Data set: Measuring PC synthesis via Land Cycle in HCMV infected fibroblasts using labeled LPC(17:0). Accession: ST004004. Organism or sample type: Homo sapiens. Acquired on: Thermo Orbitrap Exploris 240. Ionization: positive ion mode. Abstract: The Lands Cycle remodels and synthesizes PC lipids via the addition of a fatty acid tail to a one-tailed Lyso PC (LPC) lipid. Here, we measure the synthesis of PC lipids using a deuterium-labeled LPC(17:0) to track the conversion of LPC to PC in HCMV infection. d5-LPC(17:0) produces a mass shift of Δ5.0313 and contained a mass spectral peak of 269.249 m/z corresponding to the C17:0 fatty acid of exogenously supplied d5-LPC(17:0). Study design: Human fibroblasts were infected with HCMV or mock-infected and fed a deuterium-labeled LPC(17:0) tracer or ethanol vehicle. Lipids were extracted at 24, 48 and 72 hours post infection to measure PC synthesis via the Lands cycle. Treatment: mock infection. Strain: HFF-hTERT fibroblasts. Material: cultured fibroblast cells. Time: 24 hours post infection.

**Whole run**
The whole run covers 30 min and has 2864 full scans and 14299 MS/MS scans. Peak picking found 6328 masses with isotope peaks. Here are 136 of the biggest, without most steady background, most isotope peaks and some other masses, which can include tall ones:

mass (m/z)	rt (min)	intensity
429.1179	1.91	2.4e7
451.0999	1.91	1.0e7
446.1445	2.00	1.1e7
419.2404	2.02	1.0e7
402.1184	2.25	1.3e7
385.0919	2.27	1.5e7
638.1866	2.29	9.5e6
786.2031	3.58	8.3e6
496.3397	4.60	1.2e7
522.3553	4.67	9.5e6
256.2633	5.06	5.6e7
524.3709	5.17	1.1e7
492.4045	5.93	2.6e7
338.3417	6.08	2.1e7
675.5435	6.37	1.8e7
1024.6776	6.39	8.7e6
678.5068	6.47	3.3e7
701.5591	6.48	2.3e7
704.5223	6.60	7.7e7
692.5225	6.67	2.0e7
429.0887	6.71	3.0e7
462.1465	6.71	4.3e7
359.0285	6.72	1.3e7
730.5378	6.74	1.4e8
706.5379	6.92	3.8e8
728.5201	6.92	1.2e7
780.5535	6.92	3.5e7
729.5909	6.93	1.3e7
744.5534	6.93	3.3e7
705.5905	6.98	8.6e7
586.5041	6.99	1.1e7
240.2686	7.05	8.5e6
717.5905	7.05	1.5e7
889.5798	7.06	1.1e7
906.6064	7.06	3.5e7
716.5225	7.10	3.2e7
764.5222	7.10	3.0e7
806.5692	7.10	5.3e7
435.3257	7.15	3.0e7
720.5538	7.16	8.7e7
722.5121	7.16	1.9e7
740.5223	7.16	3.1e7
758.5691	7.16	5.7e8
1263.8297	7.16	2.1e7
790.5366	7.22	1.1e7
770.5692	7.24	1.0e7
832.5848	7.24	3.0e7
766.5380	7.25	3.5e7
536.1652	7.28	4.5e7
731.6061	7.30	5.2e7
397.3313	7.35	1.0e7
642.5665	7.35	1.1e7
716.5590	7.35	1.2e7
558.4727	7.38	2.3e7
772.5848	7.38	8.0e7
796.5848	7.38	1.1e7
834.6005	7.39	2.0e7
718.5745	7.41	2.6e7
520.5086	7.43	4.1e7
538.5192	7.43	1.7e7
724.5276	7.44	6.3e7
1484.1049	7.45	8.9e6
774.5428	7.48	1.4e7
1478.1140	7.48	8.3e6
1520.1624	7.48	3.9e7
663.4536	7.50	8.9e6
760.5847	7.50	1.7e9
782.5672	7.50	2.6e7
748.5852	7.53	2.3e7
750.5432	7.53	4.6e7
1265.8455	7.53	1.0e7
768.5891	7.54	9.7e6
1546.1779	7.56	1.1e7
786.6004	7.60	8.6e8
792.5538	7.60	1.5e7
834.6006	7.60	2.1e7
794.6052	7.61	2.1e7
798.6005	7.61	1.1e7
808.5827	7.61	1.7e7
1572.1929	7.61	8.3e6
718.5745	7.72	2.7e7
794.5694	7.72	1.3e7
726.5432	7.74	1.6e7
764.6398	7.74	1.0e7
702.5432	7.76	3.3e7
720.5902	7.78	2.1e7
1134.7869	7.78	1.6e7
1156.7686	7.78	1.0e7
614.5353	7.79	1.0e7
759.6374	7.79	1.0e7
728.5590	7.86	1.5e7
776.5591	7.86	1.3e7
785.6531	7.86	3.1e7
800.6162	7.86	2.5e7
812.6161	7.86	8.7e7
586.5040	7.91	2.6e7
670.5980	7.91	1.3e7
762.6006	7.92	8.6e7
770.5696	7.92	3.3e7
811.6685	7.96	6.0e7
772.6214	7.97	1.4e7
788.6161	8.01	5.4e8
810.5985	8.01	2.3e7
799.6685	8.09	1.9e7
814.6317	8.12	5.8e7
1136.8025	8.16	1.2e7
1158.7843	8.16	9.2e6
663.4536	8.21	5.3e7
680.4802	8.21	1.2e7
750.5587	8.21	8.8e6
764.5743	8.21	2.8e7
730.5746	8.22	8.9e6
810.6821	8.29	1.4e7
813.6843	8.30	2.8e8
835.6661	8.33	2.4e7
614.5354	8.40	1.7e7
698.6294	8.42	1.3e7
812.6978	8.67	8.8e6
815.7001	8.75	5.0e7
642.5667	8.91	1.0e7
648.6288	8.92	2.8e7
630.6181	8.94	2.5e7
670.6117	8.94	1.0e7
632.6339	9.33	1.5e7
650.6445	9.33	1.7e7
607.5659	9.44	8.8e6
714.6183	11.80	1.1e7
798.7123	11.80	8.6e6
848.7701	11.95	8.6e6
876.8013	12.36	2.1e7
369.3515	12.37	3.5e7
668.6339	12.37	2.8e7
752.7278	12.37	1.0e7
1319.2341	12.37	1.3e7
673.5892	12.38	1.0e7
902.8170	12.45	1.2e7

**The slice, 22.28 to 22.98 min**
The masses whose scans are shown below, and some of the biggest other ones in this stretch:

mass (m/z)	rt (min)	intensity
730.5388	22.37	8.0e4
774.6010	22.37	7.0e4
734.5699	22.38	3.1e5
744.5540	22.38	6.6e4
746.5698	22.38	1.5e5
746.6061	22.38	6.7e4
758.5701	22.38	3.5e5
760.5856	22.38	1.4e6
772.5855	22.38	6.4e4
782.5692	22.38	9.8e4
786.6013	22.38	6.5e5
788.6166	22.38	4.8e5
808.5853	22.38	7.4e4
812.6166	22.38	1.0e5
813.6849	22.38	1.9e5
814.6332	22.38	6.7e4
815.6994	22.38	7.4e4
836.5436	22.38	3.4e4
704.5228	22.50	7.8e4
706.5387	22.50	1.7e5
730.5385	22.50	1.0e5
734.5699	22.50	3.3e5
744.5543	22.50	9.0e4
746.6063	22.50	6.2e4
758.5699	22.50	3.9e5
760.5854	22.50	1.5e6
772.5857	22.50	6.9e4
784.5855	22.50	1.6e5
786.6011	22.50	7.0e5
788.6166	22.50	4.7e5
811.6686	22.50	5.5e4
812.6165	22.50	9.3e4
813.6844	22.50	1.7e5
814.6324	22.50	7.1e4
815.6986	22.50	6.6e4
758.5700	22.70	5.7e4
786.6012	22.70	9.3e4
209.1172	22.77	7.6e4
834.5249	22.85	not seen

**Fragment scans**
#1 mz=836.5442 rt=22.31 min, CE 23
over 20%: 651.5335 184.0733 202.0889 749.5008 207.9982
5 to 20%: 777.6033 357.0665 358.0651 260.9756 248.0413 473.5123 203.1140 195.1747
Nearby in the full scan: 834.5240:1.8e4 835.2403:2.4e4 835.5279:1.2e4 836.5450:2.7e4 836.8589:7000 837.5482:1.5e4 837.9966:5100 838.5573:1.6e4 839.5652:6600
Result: phosphatidylserine; PS 40:6; C46H78NO10P; [M+H]+.
Peaks:
  m/z 195.1747 C13H23O+
  m/z 357.0665 C22H14O3P+
  m/z 749.5008 C42H72NO8P+•

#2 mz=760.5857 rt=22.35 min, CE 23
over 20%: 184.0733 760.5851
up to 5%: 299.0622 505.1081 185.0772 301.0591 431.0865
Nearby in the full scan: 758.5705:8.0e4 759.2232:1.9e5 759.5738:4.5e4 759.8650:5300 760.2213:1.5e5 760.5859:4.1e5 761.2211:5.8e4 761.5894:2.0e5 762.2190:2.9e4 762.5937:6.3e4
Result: [M+H]+ of PC 34:1, C42H82NO8P (rule-based lipid annotation).
Peaks:
  m/z 184.0733 C5H15NO4P+
  m/z 760.5851 C42H83NO8P+ (precursor)

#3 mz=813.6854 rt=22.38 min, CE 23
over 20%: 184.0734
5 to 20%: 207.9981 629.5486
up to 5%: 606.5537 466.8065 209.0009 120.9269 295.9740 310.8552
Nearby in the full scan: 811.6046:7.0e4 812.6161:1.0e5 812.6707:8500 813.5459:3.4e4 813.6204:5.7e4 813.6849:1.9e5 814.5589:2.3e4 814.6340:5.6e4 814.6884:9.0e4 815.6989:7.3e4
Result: Fragments are those of a sphingomyelin. Mass fits SM 42:2;O2, C47H93N2O6P, as [M+H]+.
Peaks:
  m/z 184.0734 C5H15NO4P+

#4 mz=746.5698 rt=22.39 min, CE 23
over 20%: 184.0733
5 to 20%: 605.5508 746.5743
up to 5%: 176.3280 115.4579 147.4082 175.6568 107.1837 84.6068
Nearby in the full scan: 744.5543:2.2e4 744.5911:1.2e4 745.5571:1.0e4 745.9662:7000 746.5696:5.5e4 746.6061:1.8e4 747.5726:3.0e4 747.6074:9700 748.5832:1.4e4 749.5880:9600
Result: Best ion formula, uncertain: C41H81NO8P+.
Peaks:
  m/z 184.0733 C5H15NO4P+
  m/z 605.5508 C39H73O4+
  m/z 746.5743 C41H81NO8P+ (precursor)

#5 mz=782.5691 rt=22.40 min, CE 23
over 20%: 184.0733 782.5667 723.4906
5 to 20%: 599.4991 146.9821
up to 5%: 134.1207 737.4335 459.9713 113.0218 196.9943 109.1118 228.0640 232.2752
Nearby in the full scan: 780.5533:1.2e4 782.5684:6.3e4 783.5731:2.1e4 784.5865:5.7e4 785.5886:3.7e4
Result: Elutes with scan 2, and together they fit one molecule, C42H82NO8P, as [M+H]+ there and [M+Na]+ here. So this ion is probably C42H82NNaO8P+.
Peaks:
  m/z 113.0218 C3H6NaO3+
  m/z 146.9821 C2H5NaO4P+
  m/z 599.4991 C37H68NaO4+
  m/z 782.5667 C42H82NNaO8P+ (precursor)

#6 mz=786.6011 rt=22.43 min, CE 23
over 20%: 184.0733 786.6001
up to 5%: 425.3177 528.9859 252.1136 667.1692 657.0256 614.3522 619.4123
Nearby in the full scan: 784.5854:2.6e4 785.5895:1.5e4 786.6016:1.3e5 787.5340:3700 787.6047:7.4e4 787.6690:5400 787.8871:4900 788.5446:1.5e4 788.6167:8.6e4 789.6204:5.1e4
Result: PC 36:2, C44H84NO8P, [M+H]+; phosphatidylcholine by its class-specific fragments.
Peaks:
  m/z 184.0733 C5H15NO4P+
  m/z 786.6001 C44H85NO8P+ (precursor)

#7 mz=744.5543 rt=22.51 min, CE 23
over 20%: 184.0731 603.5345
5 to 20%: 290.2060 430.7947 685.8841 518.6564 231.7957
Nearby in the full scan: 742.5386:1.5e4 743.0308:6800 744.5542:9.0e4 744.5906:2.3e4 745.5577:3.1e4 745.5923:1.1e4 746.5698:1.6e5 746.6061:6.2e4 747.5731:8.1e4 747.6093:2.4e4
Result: Best ion formula, uncertain: C41H79NO8P+.
Peaks:
  m/z 184.0731 C5H15NO4P+
  m/z 603.5345 C39H71O4+

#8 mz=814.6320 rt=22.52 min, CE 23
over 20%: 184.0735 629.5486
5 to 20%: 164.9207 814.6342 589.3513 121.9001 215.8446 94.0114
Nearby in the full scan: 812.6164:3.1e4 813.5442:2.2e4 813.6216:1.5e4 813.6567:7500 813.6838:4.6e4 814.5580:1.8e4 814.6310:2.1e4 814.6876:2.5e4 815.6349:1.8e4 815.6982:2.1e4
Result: Likely formula C46H88NO8P ([M+H]+, ion C46H89NO8P+).
Peaks:
  m/z 184.0735 C5H15NO4P+
  m/z 629.5486 C41H73O4+
  m/z 814.6342 C46H89NO8P+ (precursor)

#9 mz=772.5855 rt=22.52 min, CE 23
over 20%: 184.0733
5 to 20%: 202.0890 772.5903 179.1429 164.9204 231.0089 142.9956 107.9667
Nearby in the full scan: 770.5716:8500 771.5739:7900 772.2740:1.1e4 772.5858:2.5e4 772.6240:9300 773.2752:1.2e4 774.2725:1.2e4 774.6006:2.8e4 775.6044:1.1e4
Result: Likely formula C43H82NO8P ([M+H]+, ion C43H83NO8P+). The spectrum may be mixed.
Peaks:
  m/z 179.1429 C12H19O+
  m/z 184.0733 C5H15NO4P+
  m/z 772.5903 C43H83NO8P+ (precursor)

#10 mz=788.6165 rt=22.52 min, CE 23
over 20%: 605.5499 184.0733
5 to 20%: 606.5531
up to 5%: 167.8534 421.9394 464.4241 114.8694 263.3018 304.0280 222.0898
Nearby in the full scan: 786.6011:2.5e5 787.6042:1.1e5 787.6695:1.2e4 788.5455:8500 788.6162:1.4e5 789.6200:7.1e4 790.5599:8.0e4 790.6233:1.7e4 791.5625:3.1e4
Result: Likely formula C44H86NO8P ([M+H]+, ion C44H87NO8P+).
Peaks:
  m/z 184.0733 C5H15NO4P+
  m/z 605.5499 C39H73O4+

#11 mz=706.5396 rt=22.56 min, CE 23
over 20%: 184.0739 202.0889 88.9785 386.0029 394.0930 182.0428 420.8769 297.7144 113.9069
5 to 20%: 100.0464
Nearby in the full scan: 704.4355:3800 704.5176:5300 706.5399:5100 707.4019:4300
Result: phosphatidylcholine; PC 30:0; C38H76NO8P; [M+H]+.
Peaks:
  m/z 184.0739 C5H15NO4P+

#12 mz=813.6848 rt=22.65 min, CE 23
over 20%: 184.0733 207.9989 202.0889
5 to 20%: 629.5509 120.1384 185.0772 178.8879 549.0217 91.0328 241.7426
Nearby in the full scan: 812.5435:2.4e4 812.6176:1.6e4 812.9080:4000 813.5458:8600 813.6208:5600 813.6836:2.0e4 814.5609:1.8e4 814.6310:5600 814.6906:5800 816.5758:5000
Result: SM 42:2;O2, C47H93N2O6P, [M+H]+; sphingomyelin by its class-specific fragments.
Peaks:
  m/z 184.0733 C5H15NO4P+

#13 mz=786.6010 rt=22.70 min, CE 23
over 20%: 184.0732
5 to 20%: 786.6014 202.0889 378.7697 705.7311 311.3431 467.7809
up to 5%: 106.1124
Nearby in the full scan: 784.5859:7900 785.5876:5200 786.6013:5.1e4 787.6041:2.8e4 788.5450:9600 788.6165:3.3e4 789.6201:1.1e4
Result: [M+H]+ of PC 36:2, C44H84NO8P (rule-based lipid annotation).
Peaks:
  m/z 184.0732 C5H15NO4P+
  m/z 786.6014 C44H85NO8P+ (precursor)

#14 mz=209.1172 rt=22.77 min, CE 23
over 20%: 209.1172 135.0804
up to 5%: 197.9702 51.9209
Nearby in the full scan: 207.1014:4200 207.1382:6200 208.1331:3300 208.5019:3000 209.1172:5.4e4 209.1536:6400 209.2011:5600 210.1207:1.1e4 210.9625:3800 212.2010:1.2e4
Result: The ion is C12H17O3+.
Peaks:
  m/z 135.0804 C9H11O+ (C3H6O2 lost)
  m/z 209.1172 C12H17O3+ (precursor)

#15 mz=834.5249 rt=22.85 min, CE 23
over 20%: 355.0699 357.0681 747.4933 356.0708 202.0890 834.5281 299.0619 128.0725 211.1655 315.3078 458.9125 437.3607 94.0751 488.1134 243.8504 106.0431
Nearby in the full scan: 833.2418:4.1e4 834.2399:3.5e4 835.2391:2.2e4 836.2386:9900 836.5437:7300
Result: A weak lead: PS 38:4, C44H78NO10P, [M+Na]+. This ion alone may not settle the call.
Peaks:
  m/z 437.3607 C25H50NaO4+
  m/z 834.5281 C44H78NNaO10P+ (precursor)

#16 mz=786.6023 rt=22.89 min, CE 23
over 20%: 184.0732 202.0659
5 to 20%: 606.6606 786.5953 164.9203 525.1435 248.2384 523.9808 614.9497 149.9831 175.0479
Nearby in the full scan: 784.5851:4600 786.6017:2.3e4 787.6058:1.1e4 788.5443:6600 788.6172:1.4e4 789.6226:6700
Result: Level 3: PC 36:2 | C44H84NO8P | [M+H]+.
Peaks:
  m/z 184.0732 C5H15NO4P+
  m/z 202.0659 C15H8N+
  m/z 786.5953 C44H85NO8P+ (precursor)

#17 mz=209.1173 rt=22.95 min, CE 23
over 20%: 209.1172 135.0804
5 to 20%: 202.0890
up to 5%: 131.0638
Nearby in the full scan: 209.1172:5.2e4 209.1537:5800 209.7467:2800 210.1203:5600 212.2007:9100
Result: The ion is C12H17O3+.
Peaks:
  m/z 135.0804 C9H11O+ (C3H6O2 lost)
  m/z 209.1172 C12H17O3+ (precursor)

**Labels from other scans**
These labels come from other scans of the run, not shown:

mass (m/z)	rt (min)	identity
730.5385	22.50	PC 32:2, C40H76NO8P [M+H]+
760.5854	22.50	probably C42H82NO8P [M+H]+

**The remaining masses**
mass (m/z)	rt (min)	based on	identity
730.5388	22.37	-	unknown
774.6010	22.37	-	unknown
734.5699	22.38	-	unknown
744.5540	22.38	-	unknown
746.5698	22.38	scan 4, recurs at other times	tentatively C41H81NO8P+ (perhaps background, or a peak's tail)
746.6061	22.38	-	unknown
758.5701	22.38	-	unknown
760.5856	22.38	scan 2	PC 34:1, C42H82NO8P [M+H]+
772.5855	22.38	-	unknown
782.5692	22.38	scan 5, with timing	probably [M+Na]+ of the molecule that gives 760.5856 (PC 34:1)
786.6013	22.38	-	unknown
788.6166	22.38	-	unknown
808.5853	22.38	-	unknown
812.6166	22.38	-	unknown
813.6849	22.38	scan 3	SM 42:2;O2, C47H93N2O6P [M+H]+
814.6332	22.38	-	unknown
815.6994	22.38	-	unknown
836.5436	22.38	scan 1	PS 40:6, C46H78NO10P [M+H]+
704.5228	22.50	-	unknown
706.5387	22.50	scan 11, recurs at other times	PC 30:0, C38H76NO8P [M+H]+ (perhaps background, or a peak's tail)
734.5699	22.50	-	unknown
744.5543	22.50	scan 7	tentatively C41H79NO8P+
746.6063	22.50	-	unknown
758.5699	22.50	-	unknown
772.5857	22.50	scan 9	probably C43H82NO8P [M+H]+ (the spectrum may be mixed)
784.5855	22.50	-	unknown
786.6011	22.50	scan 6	PC 36:2, C44H84NO8P [M+H]+
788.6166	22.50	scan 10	probably C44H86NO8P [M+H]+
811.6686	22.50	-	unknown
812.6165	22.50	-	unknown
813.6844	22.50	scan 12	SM 42:2;O2, C47H93N2O6P [M+H]+
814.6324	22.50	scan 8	probably C46H88NO8P [M+H]+
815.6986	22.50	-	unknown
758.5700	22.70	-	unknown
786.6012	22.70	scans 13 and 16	PC 36:2, C44H84NO8P [M+H]+
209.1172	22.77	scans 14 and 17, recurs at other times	C12H17O3+ (perhaps background, or a peak's tail)
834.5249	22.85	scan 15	tentatively PS 38:4, C44H78NO10P [M+Na]+ (not in the survey scan, so doubtful)

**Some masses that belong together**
- At 22.38 min, 2 masses probably come from one molecule, PC 34:1 (C42H82NO8P): 760.5856 [M+H]+ and 782.5692 [M+Na]+.